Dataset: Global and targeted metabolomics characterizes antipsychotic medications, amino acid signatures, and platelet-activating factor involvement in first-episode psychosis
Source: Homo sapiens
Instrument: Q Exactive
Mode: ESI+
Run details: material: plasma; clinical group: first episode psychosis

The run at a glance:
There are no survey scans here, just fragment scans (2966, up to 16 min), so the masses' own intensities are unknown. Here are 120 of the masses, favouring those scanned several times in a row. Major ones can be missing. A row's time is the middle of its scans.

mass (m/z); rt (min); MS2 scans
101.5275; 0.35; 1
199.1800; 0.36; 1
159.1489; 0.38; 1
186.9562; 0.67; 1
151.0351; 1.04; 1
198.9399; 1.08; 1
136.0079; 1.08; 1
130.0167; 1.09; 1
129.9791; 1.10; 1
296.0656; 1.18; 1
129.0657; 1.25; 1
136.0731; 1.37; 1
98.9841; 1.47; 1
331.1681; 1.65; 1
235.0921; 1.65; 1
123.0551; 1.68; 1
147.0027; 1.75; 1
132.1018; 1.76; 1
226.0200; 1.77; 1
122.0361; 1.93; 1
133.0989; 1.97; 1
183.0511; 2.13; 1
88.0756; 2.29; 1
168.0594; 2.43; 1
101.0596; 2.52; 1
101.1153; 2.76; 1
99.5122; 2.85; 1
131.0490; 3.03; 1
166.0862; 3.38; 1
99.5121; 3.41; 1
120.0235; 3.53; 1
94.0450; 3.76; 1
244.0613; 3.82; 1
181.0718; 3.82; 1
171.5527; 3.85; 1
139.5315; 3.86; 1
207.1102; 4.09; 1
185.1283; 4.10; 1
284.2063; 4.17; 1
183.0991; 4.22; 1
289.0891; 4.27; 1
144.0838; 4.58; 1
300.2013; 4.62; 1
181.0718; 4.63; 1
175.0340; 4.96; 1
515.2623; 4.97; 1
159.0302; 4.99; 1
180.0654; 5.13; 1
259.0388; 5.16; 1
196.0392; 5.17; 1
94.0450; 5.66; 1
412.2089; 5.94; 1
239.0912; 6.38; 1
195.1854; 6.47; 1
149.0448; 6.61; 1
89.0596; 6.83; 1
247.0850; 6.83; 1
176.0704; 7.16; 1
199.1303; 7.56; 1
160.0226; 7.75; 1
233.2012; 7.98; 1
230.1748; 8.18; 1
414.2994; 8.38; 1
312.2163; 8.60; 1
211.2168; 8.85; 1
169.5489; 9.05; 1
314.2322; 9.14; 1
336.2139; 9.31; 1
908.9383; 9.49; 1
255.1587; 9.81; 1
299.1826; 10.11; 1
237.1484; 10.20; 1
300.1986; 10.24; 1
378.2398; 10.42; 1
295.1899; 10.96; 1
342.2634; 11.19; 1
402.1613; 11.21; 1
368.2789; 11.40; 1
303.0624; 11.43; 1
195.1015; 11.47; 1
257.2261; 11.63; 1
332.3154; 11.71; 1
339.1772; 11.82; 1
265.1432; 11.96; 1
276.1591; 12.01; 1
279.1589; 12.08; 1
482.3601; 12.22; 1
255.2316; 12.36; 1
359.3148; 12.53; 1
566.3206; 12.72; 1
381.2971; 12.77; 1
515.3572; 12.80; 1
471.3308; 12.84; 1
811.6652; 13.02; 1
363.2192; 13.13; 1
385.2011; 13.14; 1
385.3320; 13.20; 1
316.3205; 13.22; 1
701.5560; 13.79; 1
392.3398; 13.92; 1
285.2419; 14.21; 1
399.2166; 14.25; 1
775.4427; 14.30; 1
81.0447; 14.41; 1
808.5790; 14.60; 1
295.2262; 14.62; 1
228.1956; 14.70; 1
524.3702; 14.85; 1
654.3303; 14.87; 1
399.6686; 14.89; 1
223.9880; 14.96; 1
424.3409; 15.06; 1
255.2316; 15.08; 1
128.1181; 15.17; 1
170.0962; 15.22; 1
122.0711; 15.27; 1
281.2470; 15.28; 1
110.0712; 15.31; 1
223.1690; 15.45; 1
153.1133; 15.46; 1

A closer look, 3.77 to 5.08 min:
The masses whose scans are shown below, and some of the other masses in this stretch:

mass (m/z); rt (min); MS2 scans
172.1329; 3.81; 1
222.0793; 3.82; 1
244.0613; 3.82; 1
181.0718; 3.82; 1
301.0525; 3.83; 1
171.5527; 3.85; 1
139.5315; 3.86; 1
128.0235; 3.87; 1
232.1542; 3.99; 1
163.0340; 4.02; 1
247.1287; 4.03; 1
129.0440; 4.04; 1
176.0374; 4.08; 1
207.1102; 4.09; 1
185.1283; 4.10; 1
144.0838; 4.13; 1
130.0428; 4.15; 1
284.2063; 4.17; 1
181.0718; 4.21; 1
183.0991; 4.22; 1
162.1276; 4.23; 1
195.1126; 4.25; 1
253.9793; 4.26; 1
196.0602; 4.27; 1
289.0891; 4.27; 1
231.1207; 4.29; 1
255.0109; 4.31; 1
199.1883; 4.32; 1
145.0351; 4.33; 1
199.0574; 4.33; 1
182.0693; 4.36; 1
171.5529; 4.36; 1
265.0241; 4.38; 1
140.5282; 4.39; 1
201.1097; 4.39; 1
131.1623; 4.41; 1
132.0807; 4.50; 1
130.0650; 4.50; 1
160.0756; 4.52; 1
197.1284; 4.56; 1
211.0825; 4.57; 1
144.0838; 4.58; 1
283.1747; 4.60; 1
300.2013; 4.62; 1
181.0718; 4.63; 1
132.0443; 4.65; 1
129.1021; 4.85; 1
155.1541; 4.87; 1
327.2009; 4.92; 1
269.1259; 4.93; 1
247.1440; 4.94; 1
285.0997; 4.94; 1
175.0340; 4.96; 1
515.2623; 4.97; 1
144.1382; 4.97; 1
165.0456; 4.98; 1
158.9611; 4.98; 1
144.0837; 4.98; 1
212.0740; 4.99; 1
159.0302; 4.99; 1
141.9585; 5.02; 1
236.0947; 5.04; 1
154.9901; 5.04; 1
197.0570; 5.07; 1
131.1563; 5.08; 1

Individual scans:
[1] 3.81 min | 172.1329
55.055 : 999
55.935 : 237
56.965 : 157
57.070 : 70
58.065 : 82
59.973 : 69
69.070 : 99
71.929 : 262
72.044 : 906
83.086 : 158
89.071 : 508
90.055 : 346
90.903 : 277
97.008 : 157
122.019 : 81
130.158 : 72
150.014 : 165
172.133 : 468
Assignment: The ion is C9H18NO2+.
Peaks:
172.133 C9H18NO2+ precursor
90.055 C3H8NO2+ (loss of C6H10)
83.086 C6H11+ (loss of C3H7NO2)
72.044 C3H6NO+
69.070 C5H9+
58.065 C3H8N+
57.070 C4H9+
55.055 C4H7+

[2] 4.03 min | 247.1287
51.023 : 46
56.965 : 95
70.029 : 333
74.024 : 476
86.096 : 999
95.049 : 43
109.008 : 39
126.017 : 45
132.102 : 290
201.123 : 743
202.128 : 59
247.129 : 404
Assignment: C10H19N2O5+; most likely C10H18N2O5 as [M+H]+. No structure assigned.
Peaks:
247.129 C10H19N2O5+ precursor
201.123 C9H17N2O3+ (loss of CH2O2)
132.102 C6H14NO2+
95.049 C6H7O+
86.096 C5H12N+
74.024 C2H4NO2+
70.029 C3H4NO+
51.023 C4H3+
Possible structures for C10H18N2O5 [M+H]+ (probability):
0.43 beta-Aspartylleucine, CC(C)CC(NC(=O)CC(N)C(=O)O)C(=O)O
0.03 Asp-Ile, CCC(C)C(NC(=O)C(N)CC(=O)O)C(=O)O
0.54 not listed

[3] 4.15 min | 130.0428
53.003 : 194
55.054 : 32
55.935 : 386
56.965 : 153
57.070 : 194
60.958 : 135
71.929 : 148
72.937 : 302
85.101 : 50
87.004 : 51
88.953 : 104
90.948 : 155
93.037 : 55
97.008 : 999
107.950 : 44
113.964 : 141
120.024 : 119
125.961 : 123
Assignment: Not annotated.

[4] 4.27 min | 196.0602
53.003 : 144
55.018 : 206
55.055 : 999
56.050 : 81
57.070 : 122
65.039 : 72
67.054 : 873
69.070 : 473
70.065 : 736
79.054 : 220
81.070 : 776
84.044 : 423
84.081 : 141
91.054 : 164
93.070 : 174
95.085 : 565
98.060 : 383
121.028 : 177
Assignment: C9H10NO4+; most likely C9H9NO4 as [M+H]+. No structure assigned.
Peaks:
121.028 C7H5O2+ (loss of C2H5NO2)
98.060 C5H8NO+ (loss of C4H2O3)
93.070 C7H9+
91.054 C7H7+
84.044 C4H6NO+
81.070 C6H9+
79.054 C6H7+
67.054 C5H7+
65.039 C5H5+
56.050 C3H6N+
55.055 C4H7+
55.018 C3H3O+
53.003 C3HO+

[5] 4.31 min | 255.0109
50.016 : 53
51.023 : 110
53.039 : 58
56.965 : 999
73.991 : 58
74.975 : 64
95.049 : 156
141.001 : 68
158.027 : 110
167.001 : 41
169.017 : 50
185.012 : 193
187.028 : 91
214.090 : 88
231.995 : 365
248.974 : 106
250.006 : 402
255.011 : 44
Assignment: Reads as calcium adduct ion (CaC8H11N2O3S+).

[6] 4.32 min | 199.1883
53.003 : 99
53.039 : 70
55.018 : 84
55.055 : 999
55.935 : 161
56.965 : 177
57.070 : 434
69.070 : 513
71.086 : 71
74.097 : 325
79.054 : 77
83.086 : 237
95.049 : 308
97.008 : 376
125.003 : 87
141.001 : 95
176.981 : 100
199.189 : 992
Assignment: Small ions: 74.097 C4H12N+.

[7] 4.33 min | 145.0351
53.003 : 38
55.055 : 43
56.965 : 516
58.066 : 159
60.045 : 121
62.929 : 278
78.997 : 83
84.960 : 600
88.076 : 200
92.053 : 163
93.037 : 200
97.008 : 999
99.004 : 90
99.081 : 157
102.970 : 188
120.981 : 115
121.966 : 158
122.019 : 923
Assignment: No annotation.

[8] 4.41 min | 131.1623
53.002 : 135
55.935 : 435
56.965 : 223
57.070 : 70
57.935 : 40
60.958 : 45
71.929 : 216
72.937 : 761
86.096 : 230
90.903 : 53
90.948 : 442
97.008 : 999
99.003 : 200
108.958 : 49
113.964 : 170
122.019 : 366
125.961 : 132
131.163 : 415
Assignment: Unknown.

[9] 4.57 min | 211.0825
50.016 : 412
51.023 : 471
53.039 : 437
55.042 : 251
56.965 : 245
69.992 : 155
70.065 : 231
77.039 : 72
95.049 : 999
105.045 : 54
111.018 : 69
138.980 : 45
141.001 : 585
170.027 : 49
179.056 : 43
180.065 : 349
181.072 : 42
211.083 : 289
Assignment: Tentative composition C8H11N4O3+. This spectrum alone may not be enough to confirm it.
Peaks:
211.083 C8H11N4O3+ precursor
181.072 C7H9N4O2+ (loss of CH2O)
180.065 C7H8N4O2+•
179.056 C7H7N4O2+ (loss of CH4O)
111.018 C4H3N2O2+
105.045 C6H5N2+
95.049 C6H7O+
77.039 C6H5+
70.065 C4H8N+
69.992 C2NO2+
53.039 C4H5+
51.023 C4H3+
50.016 C4H2+•
Possible structures for C8H10N4O3 [M+H]+ (probability):
0.11 COn1c(=O)c2c(ncn2C)n(C)c1=O (in silico)
0.05 1-methoxy-3,8-dimethyl-7H-purine-2,6-dione, COn1c(=O)c2[nH]c(C)nc2n(C)c1=O
0.03 6-methoxy-1,4-dimethylpyrazolo[4,5-d]pyrimidine-5,7-dione, COn1c(=O)c2c(cnn2C)n(C)c1=O
0.81 not listed

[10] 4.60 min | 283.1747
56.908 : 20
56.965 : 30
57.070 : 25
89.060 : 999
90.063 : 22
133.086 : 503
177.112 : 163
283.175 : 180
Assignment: The ion is C12H27O7+. Class: Organooxygen compounds.
Peaks:
283.175 C12H27O7+ precursor
177.112 C8H17O4+
133.086 C6H13O3+
89.060 C4H9O2+

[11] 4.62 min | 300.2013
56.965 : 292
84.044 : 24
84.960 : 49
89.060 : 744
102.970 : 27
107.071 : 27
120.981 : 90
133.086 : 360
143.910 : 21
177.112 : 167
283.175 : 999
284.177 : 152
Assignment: Best structure, with high confidence: Hexaethylene glycol, OCCOCCOCCOCCOCCOCCO (C12H26O7, [M+NH4]+). Class: Organooxygen compounds.
Peaks:
283.175 C12H27O7+ (loss of NH3)
133.086 C6H13O3+ from *CCOCCOCCO
89.060 C4H9O2+ from *CCOCCO
Possible structures for C12H26O7 [M+NH4]+ (probability):
0.92 Hexaethylene glycol, OCCOCCOCCOCCOCCOCCO
0.08 not listed

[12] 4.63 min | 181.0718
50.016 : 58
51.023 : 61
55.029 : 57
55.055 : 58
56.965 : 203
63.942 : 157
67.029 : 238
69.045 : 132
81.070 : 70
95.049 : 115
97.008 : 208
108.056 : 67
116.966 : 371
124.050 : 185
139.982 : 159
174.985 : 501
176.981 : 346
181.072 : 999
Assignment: The ion is C7H9N4O2+. Much of the strong signal is not assigned to this ion.

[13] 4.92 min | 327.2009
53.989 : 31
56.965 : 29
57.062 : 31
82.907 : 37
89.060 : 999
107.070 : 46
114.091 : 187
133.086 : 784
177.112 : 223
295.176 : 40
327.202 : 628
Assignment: Best structure, with high confidence: heptaethylene glycol, OCCOCCOCCOCCOCCOCCOCCO (C14H30O8, [M+H]+). Class: Organooxygen compounds.
Peaks:
327.202 C14H31O8+ precursor
177.112 C8H17O4+ from *CCOCCOCCOCCO
133.086 C6H13O3+ from *CCOCCOCCO
107.070 C4H11O3+ from *OCCOCCO
89.060 C4H9O2+ from *CCOCCO
Possible structures for C14H30O8 [M+H]+ (probability):
0.95 heptaethylene glycol, OCCOCCOCCOCCOCCOCCOCCO
0.05 not listed

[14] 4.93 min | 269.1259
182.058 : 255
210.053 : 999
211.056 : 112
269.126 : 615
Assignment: [M+Na]+ of C14H18N2O2, probably Hypaphorine, C[N+](C)(C)C(Cc1c[nH]c2ccccc12)C(=O)O.
Peaks:
269.126 C14H18N2NaO2+ precursor
210.053 C11H9NNaO2+ (loss of C3H9N)
182.058 C10H9NNaO+ (loss of C4H9NO)
Possible structures (probability):
0.81 Hypaphorine, C[N+](C)(C)C(Cc1c[nH]c2ccccc12)C(=O)O as [M+Na]+
0.07 3-(1H-indol-3-yl)-2-(propylamino)propanoic acid, CCCNC(Cc1c[nH]c2ccccc12)C(=O)O as [M+Na]+
0.12 not listed

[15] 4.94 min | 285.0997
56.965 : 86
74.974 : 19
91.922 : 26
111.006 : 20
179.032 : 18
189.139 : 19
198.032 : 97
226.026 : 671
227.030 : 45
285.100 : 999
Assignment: Elutes with scan 14, and together they fit one molecule, C14H18N2O2, as [M+Na]+ there and [M+K]+ here. So this ion is probably C14H18KN2O2+.
Peaks:
285.100 C14H18KN2O2+ precursor
226.026 C11H9KNO2+ (loss of C3H9N)
198.032 C10H9KNO+ (loss of C4H9NO)

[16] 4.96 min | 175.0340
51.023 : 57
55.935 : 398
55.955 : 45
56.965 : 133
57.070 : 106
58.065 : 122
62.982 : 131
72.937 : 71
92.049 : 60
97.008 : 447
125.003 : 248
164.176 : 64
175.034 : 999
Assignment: No confident match or formula.

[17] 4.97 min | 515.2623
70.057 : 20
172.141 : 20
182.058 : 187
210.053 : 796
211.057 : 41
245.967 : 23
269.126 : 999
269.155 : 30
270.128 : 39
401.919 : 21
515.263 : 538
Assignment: Comes out with scan 14, and together they fit one molecule, C14H18N2O2, as [M+Na]+ there and [2M+Na]+ here. The ion is then C28H36N4NaO4+.
Peaks:
515.263 C28H36N4NaO4+ precursor
269.126 C14H18N2NaO2+
210.053 C11H9NNaO2+
182.058 C10H9NNaO+

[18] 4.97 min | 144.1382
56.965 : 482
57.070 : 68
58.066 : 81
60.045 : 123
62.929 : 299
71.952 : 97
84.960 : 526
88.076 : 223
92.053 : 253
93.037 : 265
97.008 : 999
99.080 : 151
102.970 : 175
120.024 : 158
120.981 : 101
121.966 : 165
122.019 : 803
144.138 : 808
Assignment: The ion is C8H18NO+. A better scan would help confirm this. Much of the strong signal is not assigned to this ion.

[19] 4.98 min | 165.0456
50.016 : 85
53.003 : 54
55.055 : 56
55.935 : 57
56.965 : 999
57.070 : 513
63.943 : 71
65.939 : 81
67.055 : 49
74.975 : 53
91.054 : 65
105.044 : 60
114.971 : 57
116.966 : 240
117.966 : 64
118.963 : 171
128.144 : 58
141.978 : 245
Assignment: Small ions: 105.044 C6H5N2+, 91.054 C7H7+.

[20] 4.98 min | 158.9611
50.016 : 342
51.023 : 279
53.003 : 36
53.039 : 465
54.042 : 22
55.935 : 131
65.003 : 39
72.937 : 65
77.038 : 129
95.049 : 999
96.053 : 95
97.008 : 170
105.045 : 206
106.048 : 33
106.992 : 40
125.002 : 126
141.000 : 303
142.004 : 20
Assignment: Reads as iron adduct ion (FeC3H5NO3+). A better scan would help confirm this.

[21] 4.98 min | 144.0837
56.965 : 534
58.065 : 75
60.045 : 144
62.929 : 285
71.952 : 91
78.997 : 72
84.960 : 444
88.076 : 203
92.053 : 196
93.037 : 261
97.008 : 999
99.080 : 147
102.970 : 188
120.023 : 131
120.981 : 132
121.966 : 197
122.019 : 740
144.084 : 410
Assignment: Small ions: 58.065 C3H8N+.

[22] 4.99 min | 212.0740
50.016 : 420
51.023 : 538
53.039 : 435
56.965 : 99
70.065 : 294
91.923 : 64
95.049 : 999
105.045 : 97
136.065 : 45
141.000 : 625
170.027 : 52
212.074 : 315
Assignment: Tentative composition C10H14NO2S+.
Peaks:
212.074 C10H14NO2S+ precursor
170.027 C7H8NO2S+ (loss of C3H6)
141.000 C6H5O2S+ (loss of C4H9N)
95.049 C6H7O+
70.065 C4H8N+
53.039 C4H5+
51.023 C4H3+
50.016 C4H2+•
Possible structures for C10H13NO2S [M+H]+ (probability):
0.44 1-(benzenesulfonyl)pyrrolidine, O=S(=O)(c1ccccc1)N1CCCC1
0.56 not listed

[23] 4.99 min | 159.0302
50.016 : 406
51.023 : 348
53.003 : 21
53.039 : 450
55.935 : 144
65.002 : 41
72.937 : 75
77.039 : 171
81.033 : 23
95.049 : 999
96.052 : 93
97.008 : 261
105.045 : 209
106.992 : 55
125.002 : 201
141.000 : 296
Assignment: The ion is C6H8NO2S+. Class: Benzene and substituted derivatives. What was isolated is the M+1 isotope of that ion.

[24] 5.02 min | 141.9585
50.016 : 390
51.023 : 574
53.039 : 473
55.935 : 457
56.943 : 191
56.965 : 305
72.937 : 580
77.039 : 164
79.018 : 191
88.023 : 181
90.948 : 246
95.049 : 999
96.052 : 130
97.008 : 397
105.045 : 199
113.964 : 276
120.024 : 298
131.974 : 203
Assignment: Reads as iron adduct ion (FeC3H4NO2+).

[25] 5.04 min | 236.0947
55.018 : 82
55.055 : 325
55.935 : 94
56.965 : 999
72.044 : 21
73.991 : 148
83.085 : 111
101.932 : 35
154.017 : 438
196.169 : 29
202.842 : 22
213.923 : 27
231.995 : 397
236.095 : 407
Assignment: Small ions: 83.085 C6H11+, 55.055 C4H7+, 55.018 C3H3O+.

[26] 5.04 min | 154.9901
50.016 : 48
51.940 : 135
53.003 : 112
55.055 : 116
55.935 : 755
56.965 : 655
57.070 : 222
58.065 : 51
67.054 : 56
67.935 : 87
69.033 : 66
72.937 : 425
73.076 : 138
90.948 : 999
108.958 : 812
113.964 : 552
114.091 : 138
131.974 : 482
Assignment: Likely inorganic or metal-containing ion.

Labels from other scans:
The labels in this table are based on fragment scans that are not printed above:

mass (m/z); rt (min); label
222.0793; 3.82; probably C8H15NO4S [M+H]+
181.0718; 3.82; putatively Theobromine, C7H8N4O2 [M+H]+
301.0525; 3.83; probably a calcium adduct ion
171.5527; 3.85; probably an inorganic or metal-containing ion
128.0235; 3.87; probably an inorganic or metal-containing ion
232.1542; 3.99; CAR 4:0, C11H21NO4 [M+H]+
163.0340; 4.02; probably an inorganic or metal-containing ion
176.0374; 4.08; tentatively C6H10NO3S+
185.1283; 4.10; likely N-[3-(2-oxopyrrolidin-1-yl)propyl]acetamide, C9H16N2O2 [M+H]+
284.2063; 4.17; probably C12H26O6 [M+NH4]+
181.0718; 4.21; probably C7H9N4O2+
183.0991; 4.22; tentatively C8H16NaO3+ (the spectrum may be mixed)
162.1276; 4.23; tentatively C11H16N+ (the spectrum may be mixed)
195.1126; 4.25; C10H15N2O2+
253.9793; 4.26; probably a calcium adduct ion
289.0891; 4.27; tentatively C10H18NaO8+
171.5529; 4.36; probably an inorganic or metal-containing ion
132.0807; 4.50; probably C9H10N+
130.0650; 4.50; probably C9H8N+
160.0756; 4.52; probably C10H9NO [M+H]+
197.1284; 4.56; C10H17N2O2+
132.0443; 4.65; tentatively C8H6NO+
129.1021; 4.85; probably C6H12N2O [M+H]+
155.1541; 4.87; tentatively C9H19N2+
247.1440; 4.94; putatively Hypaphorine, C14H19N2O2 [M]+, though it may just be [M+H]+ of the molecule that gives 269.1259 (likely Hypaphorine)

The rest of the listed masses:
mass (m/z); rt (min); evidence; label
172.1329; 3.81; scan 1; C9H18NO2+
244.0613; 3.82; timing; probably [M+Na]+ of the molecule that gives 222.0793 (C8H15NO4S)
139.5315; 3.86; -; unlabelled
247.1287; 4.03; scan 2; probably C10H18N2O5 [M+H]+
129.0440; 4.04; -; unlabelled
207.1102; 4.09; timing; probably [M+Na]+ of the molecule that gives 185.1283 (likely N-[3-(2-oxopyrrolidin-1-yl)propyl]acetamide)
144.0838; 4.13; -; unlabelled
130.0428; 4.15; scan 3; unlabelled
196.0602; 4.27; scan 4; probably C9H9NO4 [M+H]+
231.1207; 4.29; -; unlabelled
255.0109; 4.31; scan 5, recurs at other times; probably a calcium adduct ion (perhaps background, or a peak's tail)
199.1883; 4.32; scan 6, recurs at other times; unlabelled (perhaps background, or a peak's tail)
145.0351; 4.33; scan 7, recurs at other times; unlabelled (perhaps background, or a peak's tail)
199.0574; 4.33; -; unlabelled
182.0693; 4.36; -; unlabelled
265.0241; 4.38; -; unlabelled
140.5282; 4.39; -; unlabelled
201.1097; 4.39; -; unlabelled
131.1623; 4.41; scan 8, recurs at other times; unlabelled (perhaps background, or a peak's tail)
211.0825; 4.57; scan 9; tentatively C8H11N4O3+
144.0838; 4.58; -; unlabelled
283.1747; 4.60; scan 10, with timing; probably [M+H]+ of the molecule that gives 300.2013 (Hexaethylene glycol), usually a lab contaminant
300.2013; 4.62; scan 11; Hexaethylene glycol, C12H26O7 [M+NH4]+, usually a lab contaminant
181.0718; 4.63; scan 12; probably C7H9N4O2+ (the spectrum may be mixed)
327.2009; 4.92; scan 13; heptaethylene glycol, C14H30O8 [M+H]+, usually a lab contaminant
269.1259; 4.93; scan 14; likely Hypaphorine, C14H18N2O2 [M+Na]+
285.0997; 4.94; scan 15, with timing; probably [M+K]+ of the molecule that gives 269.1259 (likely Hypaphorine)
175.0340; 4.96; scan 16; unlabelled
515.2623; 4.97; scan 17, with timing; probably [2M+Na]+ of the molecule that gives 269.1259 (likely Hypaphorine)
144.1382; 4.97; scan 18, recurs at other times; probably C8H18NO+ (the spectrum may be mixed) (perhaps background, or a peak's tail)
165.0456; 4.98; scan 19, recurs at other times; unlabelled (perhaps background, or a peak's tail)
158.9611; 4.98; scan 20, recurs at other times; probably an iron adduct ion (perhaps background, or a peak's tail)
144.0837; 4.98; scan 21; unlabelled
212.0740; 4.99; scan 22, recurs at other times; tentatively C10H14NO2S+ (perhaps background, or a peak's tail)
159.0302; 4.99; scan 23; perhaps an isotope peak of C6H8NO2S+
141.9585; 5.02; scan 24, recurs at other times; probably an iron adduct ion (perhaps background, or a peak's tail)
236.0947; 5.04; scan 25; unlabelled
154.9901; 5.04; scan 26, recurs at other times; probably an inorganic or metal-containing ion (perhaps background, or a peak's tail)
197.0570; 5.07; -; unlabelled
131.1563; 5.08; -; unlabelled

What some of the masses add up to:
- At 3.82 min, 2 masses probably come from one molecule, C8H15NO4S: 222.0793 [M+H]+ and 244.0613 [M+Na]+.
- At 4.10 min, 2 masses probably come from one molecule, likely N-[3-(2-oxopyrrolidin-1-yl)propyl]acetamide (C9H16N2O2): 185.1283 [M+H]+ and 207.1102 [M+Na]+.
- At 4.62 min, 2 masses probably come from one molecule, Hexaethylene glycol (C12H26O7), usually a lab contaminant: 300.2013 [M+NH4]+ and 283.1747 [M+H]+.
- At 4.93 min, 3 masses probably come from one molecule, likely Hypaphorine (C14H18N2O2): 269.1259 [M+Na]+, 285.0997 [M+K]+ and 515.2623 [2M+Na]+.